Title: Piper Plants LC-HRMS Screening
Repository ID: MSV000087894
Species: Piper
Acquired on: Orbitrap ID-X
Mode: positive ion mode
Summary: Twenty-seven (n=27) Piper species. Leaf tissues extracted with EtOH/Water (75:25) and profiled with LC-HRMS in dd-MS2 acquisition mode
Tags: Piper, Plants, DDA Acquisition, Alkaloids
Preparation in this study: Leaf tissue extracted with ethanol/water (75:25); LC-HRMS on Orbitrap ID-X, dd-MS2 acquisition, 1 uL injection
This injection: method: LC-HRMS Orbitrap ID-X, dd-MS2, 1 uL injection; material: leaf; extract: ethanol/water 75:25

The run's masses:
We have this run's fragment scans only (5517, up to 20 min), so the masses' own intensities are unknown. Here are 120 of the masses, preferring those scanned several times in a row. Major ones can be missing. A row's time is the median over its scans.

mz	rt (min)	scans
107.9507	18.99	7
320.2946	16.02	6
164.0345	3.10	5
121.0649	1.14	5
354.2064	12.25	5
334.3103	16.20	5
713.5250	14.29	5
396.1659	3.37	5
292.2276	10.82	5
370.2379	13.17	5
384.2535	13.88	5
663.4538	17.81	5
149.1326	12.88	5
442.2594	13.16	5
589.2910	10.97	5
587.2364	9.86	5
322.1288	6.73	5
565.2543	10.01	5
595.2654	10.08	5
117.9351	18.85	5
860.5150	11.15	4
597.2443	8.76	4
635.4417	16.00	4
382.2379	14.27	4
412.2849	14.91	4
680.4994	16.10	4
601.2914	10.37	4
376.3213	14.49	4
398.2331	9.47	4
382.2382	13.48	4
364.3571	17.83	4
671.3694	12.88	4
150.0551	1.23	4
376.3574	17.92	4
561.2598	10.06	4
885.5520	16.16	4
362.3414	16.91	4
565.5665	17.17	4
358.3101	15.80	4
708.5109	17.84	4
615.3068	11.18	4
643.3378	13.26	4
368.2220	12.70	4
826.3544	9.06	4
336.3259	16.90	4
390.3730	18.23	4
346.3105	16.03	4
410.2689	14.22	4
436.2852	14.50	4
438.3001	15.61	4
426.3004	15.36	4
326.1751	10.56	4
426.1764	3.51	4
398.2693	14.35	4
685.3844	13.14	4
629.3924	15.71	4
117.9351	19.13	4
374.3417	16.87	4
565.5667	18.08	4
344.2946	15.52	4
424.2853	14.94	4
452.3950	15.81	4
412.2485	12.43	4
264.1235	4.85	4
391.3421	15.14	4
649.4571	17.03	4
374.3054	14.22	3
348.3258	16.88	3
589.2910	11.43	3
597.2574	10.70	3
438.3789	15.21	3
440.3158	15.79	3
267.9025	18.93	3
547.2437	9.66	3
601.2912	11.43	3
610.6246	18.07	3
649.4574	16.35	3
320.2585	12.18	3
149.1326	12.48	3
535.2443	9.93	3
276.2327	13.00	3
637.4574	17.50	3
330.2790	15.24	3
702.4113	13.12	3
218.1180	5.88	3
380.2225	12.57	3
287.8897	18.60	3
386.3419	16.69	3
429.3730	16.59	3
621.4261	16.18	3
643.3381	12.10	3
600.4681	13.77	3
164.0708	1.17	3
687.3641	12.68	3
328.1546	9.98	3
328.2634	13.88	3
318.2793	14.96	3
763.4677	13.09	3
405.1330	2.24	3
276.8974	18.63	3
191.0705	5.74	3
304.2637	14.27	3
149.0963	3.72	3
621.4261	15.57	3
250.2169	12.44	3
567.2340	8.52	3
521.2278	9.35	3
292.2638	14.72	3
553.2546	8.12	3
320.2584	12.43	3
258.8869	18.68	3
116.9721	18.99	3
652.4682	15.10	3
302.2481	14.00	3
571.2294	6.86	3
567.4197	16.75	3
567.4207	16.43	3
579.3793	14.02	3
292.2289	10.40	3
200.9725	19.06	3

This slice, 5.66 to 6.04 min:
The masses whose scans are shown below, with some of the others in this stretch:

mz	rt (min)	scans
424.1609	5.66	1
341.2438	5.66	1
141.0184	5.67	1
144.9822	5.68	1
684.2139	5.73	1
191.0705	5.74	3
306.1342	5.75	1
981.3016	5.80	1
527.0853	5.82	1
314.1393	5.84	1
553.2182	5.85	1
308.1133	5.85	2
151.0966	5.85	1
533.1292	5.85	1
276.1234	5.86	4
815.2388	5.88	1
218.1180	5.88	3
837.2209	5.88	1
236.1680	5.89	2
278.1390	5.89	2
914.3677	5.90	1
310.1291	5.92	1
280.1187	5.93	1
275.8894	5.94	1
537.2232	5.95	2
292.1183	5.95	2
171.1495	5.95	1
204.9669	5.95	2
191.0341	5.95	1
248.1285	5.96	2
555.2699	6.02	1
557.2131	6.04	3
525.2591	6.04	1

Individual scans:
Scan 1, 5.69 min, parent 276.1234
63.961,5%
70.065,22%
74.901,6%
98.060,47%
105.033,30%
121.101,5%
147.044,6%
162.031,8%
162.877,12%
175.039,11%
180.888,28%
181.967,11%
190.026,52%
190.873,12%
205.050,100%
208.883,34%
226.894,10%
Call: Likely formula C15H17NO4 ([M+H]+, ion C15H18NO4+). Estimated probability 0.97.
Peak formulas, by exact mass: m/z 70.065 C4H8N+; m/z 98.060 C5H8NO+; m/z 105.033 C7H5O+; m/z 121.101 C9H13+; m/z 147.044 C9H7O2+; m/z 175.039 C10H7O3+; m/z 190.026 C10H6O4+•; m/z 205.050 C11H9O4+ loss of C4H9N
Possible structures for C15H17NO4 [M+H]+ (probability): COc1cc2c(cc1C=CC(=O)N1CCCC1)OCO2 20%; COc1cc(C=CC(=O)N2CCCC2)cc2c1OCO2 5%; other 75%

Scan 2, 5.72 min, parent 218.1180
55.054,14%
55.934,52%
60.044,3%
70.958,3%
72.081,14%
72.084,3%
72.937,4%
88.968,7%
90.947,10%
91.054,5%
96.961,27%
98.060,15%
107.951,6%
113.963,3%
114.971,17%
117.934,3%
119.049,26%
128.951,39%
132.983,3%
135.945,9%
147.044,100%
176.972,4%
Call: Likely formula C13H15NO2 ([M+H]+, ion C13H16NO2+). Estimated probability 0.98. Class: Cinnamic acids and derivatives.
Peak formulas, by exact mass: m/z 55.054 C4H7+; m/z 72.081 C4H10N+; m/z 91.054 C7H7+; m/z 98.060 C5H8NO+; m/z 119.049 C8H7O+ loss of C5H9NO; m/z 147.044 C9H7O2+ loss of C4H9N
Possible structures for C13H15NO2 [M+H]+ (probability): 3-(4-hydroxyphenyl)-1-pyrrolidin-1-ylprop-2-en-1-one, O=C(C=Cc1ccc(O)cc1)N1CCCC1 49%; other 51%

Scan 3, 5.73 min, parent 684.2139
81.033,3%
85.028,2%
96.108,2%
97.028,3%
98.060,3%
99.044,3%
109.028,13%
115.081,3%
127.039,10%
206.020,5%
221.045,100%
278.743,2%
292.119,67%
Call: Best ion formula, uncertain: C30H38NO17+. Estimated probability 0.53.
Peak formulas, by exact mass: m/z 109.028 C6H5O2+; m/z 127.039 C6H7O3+; m/z 221.045 C11H9O5+; m/z 292.119 C15H18NO5+

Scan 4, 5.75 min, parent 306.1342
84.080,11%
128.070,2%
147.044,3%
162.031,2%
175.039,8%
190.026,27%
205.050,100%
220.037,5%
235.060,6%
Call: Composition C16H20NO5+; not identified further. Estimated probability 0.99.
Peak formulas, by exact mass: m/z 84.080 C5H10N+; m/z 175.039 C10H7O3+; m/z 190.026 C10H6O4+•; m/z 205.050 C11H9O4+; m/z 235.060 C12H11O5+ loss of C4H9N

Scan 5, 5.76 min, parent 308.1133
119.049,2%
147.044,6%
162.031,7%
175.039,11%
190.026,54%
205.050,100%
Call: Composition C15H18NO6+; not identified further. Estimated probability 0.99.
Peak formulas, by exact mass: m/z 147.044 C9H7O2+; m/z 175.039 C10H7O3+; m/z 190.026 C10H6O4+•; m/z 205.050 C11H9O4+

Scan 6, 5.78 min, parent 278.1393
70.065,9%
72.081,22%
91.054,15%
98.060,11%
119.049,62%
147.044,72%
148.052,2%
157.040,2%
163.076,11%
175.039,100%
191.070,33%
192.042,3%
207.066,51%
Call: Composition C15H20NO4+; not identified further. Estimated probability 1.00. Class: Cinnamic acids and derivatives.
Peak formulas, by exact mass: m/z 70.065 C4H8N+; m/z 72.081 C4H10N+; m/z 91.054 C7H7+; m/z 98.060 C5H8NO+; m/z 119.049 C8H7O+; m/z 147.044 C9H7O2+; m/z 163.076 C10H11O2+; m/z 175.039 C10H7O3+; m/z 191.070 C11H11O3+ loss of C4H9NO; m/z 207.066 C11H11O4+ loss of C4H9N

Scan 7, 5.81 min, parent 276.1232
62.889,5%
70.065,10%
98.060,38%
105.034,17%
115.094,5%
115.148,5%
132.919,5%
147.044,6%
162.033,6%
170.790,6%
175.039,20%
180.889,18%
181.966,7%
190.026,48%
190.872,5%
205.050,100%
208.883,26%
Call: Likely formula C15H17NO4 ([M+H]+, ion C15H18NO4+). Estimated probability 0.97.
Peak formulas, by exact mass: m/z 70.065 C4H8N+; m/z 98.060 C5H8NO+; m/z 105.034 C7H5O+; m/z 147.044 C9H7O2+; m/z 175.039 C10H7O3+; m/z 190.026 C10H6O4+•; m/z 205.050 C11H9O4+ loss of C4H9N
Possible structures for C15H17NO4 [M+H]+ (probability): COc1cc2c(cc1C=CC(=O)N1CCCC1)OCO2 19%; COc1cc(C=CC(=O)N2CCCC2)cc2c1OCO2 5%; other 76%

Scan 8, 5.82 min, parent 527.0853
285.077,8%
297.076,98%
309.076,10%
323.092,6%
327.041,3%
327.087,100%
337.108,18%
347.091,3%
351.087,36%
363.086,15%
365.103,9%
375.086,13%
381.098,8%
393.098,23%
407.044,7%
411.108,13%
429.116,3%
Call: Likely formula C22H22O13S ([M+H]+, ion C22H23O13S+). Estimated probability 0.76. Class: Flavonoids.
Peak formulas, by exact mass: m/z 297.076 C17H13O5+; m/z 309.076 C18H13O5+; m/z 323.092 C19H15O5+; m/z 327.087 C18H15O6+; m/z 337.108 C20H17O5+; m/z 351.087 C20H15O6+; m/z 363.086 C21H15O6+; m/z 365.103 C21H17O6+; m/z 381.098 C21H17O7+; m/z 407.044 C18H15O9S+
Possible structures for C22H22O13S [M+H]+ (probability): COc1ccc(-c2cc(=O)c3c(O)c(C4OC(CO)C(O)C(O)C4OS(=O)(=O)O)c(O)cc3o2)cc1 19%; other 81%

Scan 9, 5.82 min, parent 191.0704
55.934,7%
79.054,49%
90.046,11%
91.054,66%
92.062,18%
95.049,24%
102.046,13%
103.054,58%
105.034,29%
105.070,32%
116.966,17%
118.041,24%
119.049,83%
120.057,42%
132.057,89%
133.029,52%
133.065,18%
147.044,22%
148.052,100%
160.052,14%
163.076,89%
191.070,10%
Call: Composition C11H11O3+; not identified further. Estimated probability 1.00. Class: Cinnamic acids and derivatives.
Peak formulas, by exact mass: m/z 79.054 C6H7+; m/z 90.046 C7H6+•; m/z 91.054 C7H7+; m/z 92.062 C7H8+•; m/z 95.049 C6H7O+ loss of C5H4O2; m/z 102.046 C8H6+•; m/z 103.054 C8H7+ loss of C3H4O3; m/z 105.034 C7H5O+ loss of C4H6O2; m/z 105.070 C8H9+ loss of C3H2O3; m/z 118.041 C8H6O+•; m/z 119.049 C8H7O+ loss of C3H4O2; m/z 120.057 C8H8O+•; m/z 132.057 C9H8O+•; m/z 133.029 C8H5O2+ loss of C3H6O; m/z 133.065 C9H9O+ loss of C2H2O2; m/z 147.044 C9H7O2+ loss of C2H4O; m/z 148.052 C9H8O2+•; m/z 160.052 C10H8O2+•; m/z 163.076 C10H11O2+ loss of CO; m/z 191.070 C11H11O3+ (precursor)

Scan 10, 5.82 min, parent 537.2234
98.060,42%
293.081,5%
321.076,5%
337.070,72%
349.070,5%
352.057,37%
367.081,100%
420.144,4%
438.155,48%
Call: Best ion formula, uncertain: C29H33N2O8+. Estimated probability 0.51.
Peak formulas, by exact mass: m/z 98.060 C5H8NO+; m/z 293.081 C18H13O4+; m/z 321.076 C19H13O5+; m/z 337.070 C19H13O6+; m/z 349.070 C20H13O6+; m/z 352.057 C19H12O7+•; m/z 367.081 C20H15O7+; m/z 420.144 C24H22NO6+; m/z 438.155 C24H24NO7+ loss of C5H9NO

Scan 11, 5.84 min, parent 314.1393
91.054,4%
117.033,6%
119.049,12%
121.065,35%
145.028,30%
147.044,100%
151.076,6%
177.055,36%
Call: Composition C18H20NO4+; not identified further. Estimated probability 1.00.
Peak formulas, by exact mass: m/z 91.054 C7H7+; m/z 117.033 C8H5O+; m/z 119.049 C8H7O+; m/z 121.065 C8H9O+; m/z 145.028 C9H5O2+; m/z 147.044 C9H7O2+; m/z 151.076 C9H11O2+; m/z 177.055 C10H9O3+

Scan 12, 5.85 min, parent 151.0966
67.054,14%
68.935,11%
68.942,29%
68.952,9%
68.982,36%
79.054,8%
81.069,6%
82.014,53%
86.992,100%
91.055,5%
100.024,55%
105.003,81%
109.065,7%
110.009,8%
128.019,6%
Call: Likely formula C6H14O4 ([M+H]+, ion C6H15O4+). Much of the strong signal is not assigned to this ion.

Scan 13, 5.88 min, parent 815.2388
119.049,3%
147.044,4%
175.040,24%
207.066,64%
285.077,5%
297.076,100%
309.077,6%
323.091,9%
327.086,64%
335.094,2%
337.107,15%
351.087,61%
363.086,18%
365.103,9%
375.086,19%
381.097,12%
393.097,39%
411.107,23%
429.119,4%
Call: Composition C39H43O19+; not identified further. Estimated probability 1.00. Class: Flavonoids.
Peak formulas, by exact mass: m/z 175.040 C10H7O3+; m/z 207.066 C11H11O4+; m/z 297.076 C17H13O5+; m/z 309.077 C18H13O5+; m/z 323.091 C19H15O5+; m/z 327.086 C18H15O6+; m/z 337.107 C20H17O5+; m/z 351.087 C20H15O6+; m/z 363.086 C21H15O6+; m/z 365.103 C21H17O6+; m/z 375.086 C22H15O6+; m/z 381.097 C21H17O7+; m/z 393.097 C22H17O7+; m/z 411.107 C22H19O8+; m/z 429.119 C22H21O9+

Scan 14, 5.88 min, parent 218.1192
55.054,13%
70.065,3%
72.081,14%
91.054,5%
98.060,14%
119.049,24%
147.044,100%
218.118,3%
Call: Low-mass fragments fit 98.060 C5H8NO+, 72.081 C4H10N+, 55.054 C4H7+.

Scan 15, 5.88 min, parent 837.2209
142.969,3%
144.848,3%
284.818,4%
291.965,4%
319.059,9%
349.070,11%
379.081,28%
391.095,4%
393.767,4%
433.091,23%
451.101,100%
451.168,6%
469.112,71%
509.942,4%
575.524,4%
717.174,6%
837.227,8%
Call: Likely formula C39H42O19 ([M+Na]+, ion C39H42NaO19+). Estimated probability 0.98. Class: Flavonoids.
Peak formulas, by exact mass: m/z 319.059 C19H11O5+; m/z 349.070 C20H13O6+; m/z 379.081 C21H15O7+; m/z 837.227 C39H42NaO19+ (precursor)
Possible structures for C39H42O19 [M+Na]+ (probability): Spinosin 6'''-(E)-sinapoyl ester, COc1cc(C=CC(=O)OCC2OC(OC3C(c4c(OC)cc5oc(-c6ccc(O)cc6)cc(=O)c5c4O)OC(CO)C(O)C3O)C(O)C(O)C2O)cc(OC)c1O 13%; other 87%

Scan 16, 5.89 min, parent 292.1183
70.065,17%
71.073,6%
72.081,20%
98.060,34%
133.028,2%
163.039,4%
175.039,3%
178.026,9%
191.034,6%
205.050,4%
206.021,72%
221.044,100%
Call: Likely formula C15H17NO5 ([M+H]+, ion C15H18NO5+). Estimated probability 0.89.
Peak formulas, by exact mass: m/z 70.065 C4H8N+; m/z 72.081 C4H10N+; m/z 98.060 C5H8NO+; m/z 163.039 C9H7O3+; m/z 191.034 C10H7O4+; m/z 205.050 C11H9O4+ loss of C4H9NO; m/z 206.021 C10H6O5+•; m/z 221.044 C11H9O5+ loss of C4H9N
Possible structures for C15H17NO5 [M+H]+ (probability): COc1c(C(=O)C=CN(C)C)c(O)c(OC)c2occc12 7%; COc1cc2c(c(O)c1C=CC(=O)N1CCCC1)OCO2 (in silico) 3%; other 90%

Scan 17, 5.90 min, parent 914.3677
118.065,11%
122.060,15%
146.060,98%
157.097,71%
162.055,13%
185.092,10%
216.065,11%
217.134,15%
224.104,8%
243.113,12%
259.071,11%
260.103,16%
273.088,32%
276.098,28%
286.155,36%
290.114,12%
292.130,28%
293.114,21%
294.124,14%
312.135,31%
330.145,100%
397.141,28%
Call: Low-mass fragments fit 157.097 C7H13N2O2+, 122.060 C7H8NO+, 118.065 C8H8N+.

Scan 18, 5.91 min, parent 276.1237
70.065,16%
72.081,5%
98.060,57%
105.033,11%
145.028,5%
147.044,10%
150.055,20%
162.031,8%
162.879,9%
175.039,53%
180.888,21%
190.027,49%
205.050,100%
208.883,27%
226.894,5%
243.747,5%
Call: Likely formula C15H17NO4 ([M+H]+, ion C15H18NO4+). Estimated probability 0.97.
Peak formulas, by exact mass: m/z 70.065 C4H8N+; m/z 72.081 C4H10N+; m/z 98.060 C5H8NO+; m/z 105.033 C7H5O+; m/z 145.028 C9H5O2+; m/z 147.044 C9H7O2+; m/z 150.055 C8H8NO2+; m/z 175.039 C10H7O3+; m/z 190.027 C10H6O4+•; m/z 205.050 C11H9O4+ loss of C4H9N
Possible structures for C15H17NO4 [M+H]+ (probability): COc1cc2c(cc1C=CC(=O)N1CCCC1)OCO2 19%; COc1cc(C=CC(=O)N2CCCC2)cc2c1OCO2 5%; other 76%

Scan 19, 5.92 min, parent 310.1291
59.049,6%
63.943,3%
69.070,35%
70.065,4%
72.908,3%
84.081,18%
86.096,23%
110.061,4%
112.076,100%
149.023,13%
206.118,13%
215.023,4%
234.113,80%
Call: Best ion formula, uncertain: C15H20NO6+. Estimated probability 0.78.
Peak formulas, by exact mass: m/z 59.049 C3H7O+; m/z 69.070 C5H9+; m/z 84.081 C5H10N+; m/z 86.096 C5H12N+; m/z 112.076 C6H10NO+; m/z 149.023 C8H5O3+; m/z 206.118 C12H16NO2+; m/z 234.113 C13H16NO3+ loss of C2H4O3

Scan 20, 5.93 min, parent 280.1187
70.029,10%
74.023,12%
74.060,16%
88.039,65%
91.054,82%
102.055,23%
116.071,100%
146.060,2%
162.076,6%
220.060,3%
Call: Tentatively 4-ethoxy-4-oxo-2-[(2-phenylacetyl)amino]butanoic acid, CCOC(=O)CC(NC(=O)Cc1ccccc1)C(=O)O or a related isomer (C14H17NO5, [M+H]+). Estimated probability 0.50. Class: Carboxylic acids and derivatives.
Peak formulas, by exact mass: m/z 70.029 C3H4NO+; m/z 74.023 C2H4NO2+; m/z 74.060 C3H8NO+; m/z 88.039 C3H6NO2+; m/z 91.054 C7H7+; m/z 102.055 C4H8NO2+; m/z 116.071 C5H10NO2+; m/z 162.076 C6H12NO4+
Possible structures for C14H17NO5 [M+H]+ (probability): 4-ethoxy-4-oxo-2-[(2-phenylacetyl)amino]butanoic acid, CCOC(=O)CC(NC(=O)Cc1ccccc1)C(=O)O 28%; other 72%

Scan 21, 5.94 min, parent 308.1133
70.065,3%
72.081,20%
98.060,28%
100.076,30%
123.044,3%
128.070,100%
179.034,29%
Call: Likely formula C15H17NO6 ([M+H]+, ion C15H18NO6+). Estimated probability 0.71.
Peak formulas, by exact mass: m/z 72.081 C4H10N+; m/z 98.060 C5H8NO+; m/z 100.076 C5H10NO+; m/z 128.070 C6H10NO2+; m/z 179.034 C9H7O4+

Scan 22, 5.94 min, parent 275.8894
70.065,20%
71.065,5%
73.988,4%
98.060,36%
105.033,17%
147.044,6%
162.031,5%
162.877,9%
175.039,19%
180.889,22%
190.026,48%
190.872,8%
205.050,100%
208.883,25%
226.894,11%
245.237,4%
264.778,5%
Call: Low-mass fragments fit 70.065 C4H8N+. Often a marker: 70.065 (proline immonium); isomers are possible.

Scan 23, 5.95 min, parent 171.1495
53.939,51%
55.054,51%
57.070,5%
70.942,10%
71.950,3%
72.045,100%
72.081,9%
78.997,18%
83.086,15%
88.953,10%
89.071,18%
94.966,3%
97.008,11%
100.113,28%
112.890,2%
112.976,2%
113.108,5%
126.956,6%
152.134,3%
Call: Likely formula C9H18N2O ([M+H]+, ion C9H19N2O+). Estimated probability 0.97.
Peak formulas, by exact mass: m/z 55.054 C4H7+; m/z 57.070 C4H9+; m/z 72.045 C3H6NO+ loss of C6H13N; m/z 72.081 C4H10N+ loss of C5H9NO; m/z 83.086 C6H11+ loss of C3H8N2O; m/z 89.071 C3H9N2O+ loss of C6H10; m/z 100.113 C6H14N+ loss of C3H5NO; m/z 113.108 C6H13N2+ loss of C3H6O
Possible structures for C9H18N2O [M+H]+ (probability): 3-Cyclohexyl-1,1-dimethylurea, CN(C)C(=O)NC1CCCCC1 36%; other 64%

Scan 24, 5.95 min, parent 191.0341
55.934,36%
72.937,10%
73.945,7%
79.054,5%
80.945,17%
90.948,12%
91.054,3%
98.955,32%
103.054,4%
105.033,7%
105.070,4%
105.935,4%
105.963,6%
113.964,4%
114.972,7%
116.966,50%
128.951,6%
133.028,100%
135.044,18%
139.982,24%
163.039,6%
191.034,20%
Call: Likely formula C10H6O4 ([M+H]+, ion C10H7O4+). Much of the strong signal is not assigned to this ion.

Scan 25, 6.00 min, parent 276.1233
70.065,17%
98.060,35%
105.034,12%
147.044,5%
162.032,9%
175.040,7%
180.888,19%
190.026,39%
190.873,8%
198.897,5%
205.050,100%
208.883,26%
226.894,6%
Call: Composition C15H18NO4+; not identified further. Estimated probability 0.98.
Peak formulas, by exact mass: m/z 70.065 C4H8N+; m/z 98.060 C5H8NO+; m/z 105.034 C7H5O+; m/z 147.044 C9H7O2+; m/z 175.040 C10H7O3+; m/z 190.026 C10H6O4+•; m/z 205.050 C11H9O4+ loss of C4H9N

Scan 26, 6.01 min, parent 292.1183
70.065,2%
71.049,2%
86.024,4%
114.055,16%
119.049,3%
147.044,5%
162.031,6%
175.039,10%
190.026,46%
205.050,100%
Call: Likely formula C15H17NO5 ([M+H]+, ion C15H18NO5+). Estimated probability 0.89.
Peak formulas, by exact mass: m/z 114.055 C5H8NO2+; m/z 147.044 C9H7O2+; m/z 175.039 C10H7O3+; m/z 190.026 C10H6O4+•; m/z 205.050 C11H9O4+ loss of C4H9NO

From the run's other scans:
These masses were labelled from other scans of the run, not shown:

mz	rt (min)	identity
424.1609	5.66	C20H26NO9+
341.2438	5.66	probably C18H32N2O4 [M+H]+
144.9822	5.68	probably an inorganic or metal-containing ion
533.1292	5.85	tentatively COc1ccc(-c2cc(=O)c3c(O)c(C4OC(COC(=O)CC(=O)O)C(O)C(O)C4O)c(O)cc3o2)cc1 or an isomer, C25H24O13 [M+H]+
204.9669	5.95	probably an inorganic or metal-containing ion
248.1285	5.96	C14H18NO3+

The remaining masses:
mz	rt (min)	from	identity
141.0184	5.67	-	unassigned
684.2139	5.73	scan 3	tentatively C30H38NO17+
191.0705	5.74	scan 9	C11H11O3+
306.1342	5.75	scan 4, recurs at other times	C16H20NO5+ (perhaps background, or a peak's tail)
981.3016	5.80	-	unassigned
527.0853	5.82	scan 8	probably C22H22O13S [M+H]+
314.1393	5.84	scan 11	C18H20NO4+
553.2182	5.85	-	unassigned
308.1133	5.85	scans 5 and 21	probably C15H17NO6 [M+H]+
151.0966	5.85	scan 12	probably C6H14O4 [M+H]+ (the spectrum may be mixed)
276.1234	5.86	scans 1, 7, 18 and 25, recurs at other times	probably C15H17NO4 [M+H]+ (perhaps background, or a peak's tail)
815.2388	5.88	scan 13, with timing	probably [M+H]+ of the molecule that gives 837.2209 (C39H42O19)
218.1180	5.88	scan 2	probably C13H15NO2 [M+H]+
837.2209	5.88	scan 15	probably C39H42O19 [M+Na]+
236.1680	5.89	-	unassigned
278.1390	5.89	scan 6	C15H20NO4+
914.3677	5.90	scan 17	unassigned
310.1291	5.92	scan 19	tentatively C15H20NO6+
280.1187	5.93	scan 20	tentatively 4-ethoxy-4-oxo-2-[(2-phenylacetyl)amino]butanoic acid or an isomer, C14H17NO5 [M+H]+
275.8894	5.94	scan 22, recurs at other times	unassigned (perhaps background, or a peak's tail)
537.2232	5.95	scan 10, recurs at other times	tentatively C29H33N2O8+ (perhaps background, or a peak's tail)
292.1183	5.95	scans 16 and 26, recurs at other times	probably C15H17NO5 [M+H]+ (perhaps background, or a peak's tail)
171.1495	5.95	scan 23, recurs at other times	probably C9H18N2O [M+H]+ (perhaps background, or a peak's tail)
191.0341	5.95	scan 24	probably C10H6O4 [M+H]+ (the spectrum may be mixed)
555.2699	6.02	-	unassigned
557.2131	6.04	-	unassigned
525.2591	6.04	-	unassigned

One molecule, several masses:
- At 5.88 min, 2 masses probably come from one molecule, C39H42O19: 837.2209 [M+Na]+ and 815.2388 [M+H]+.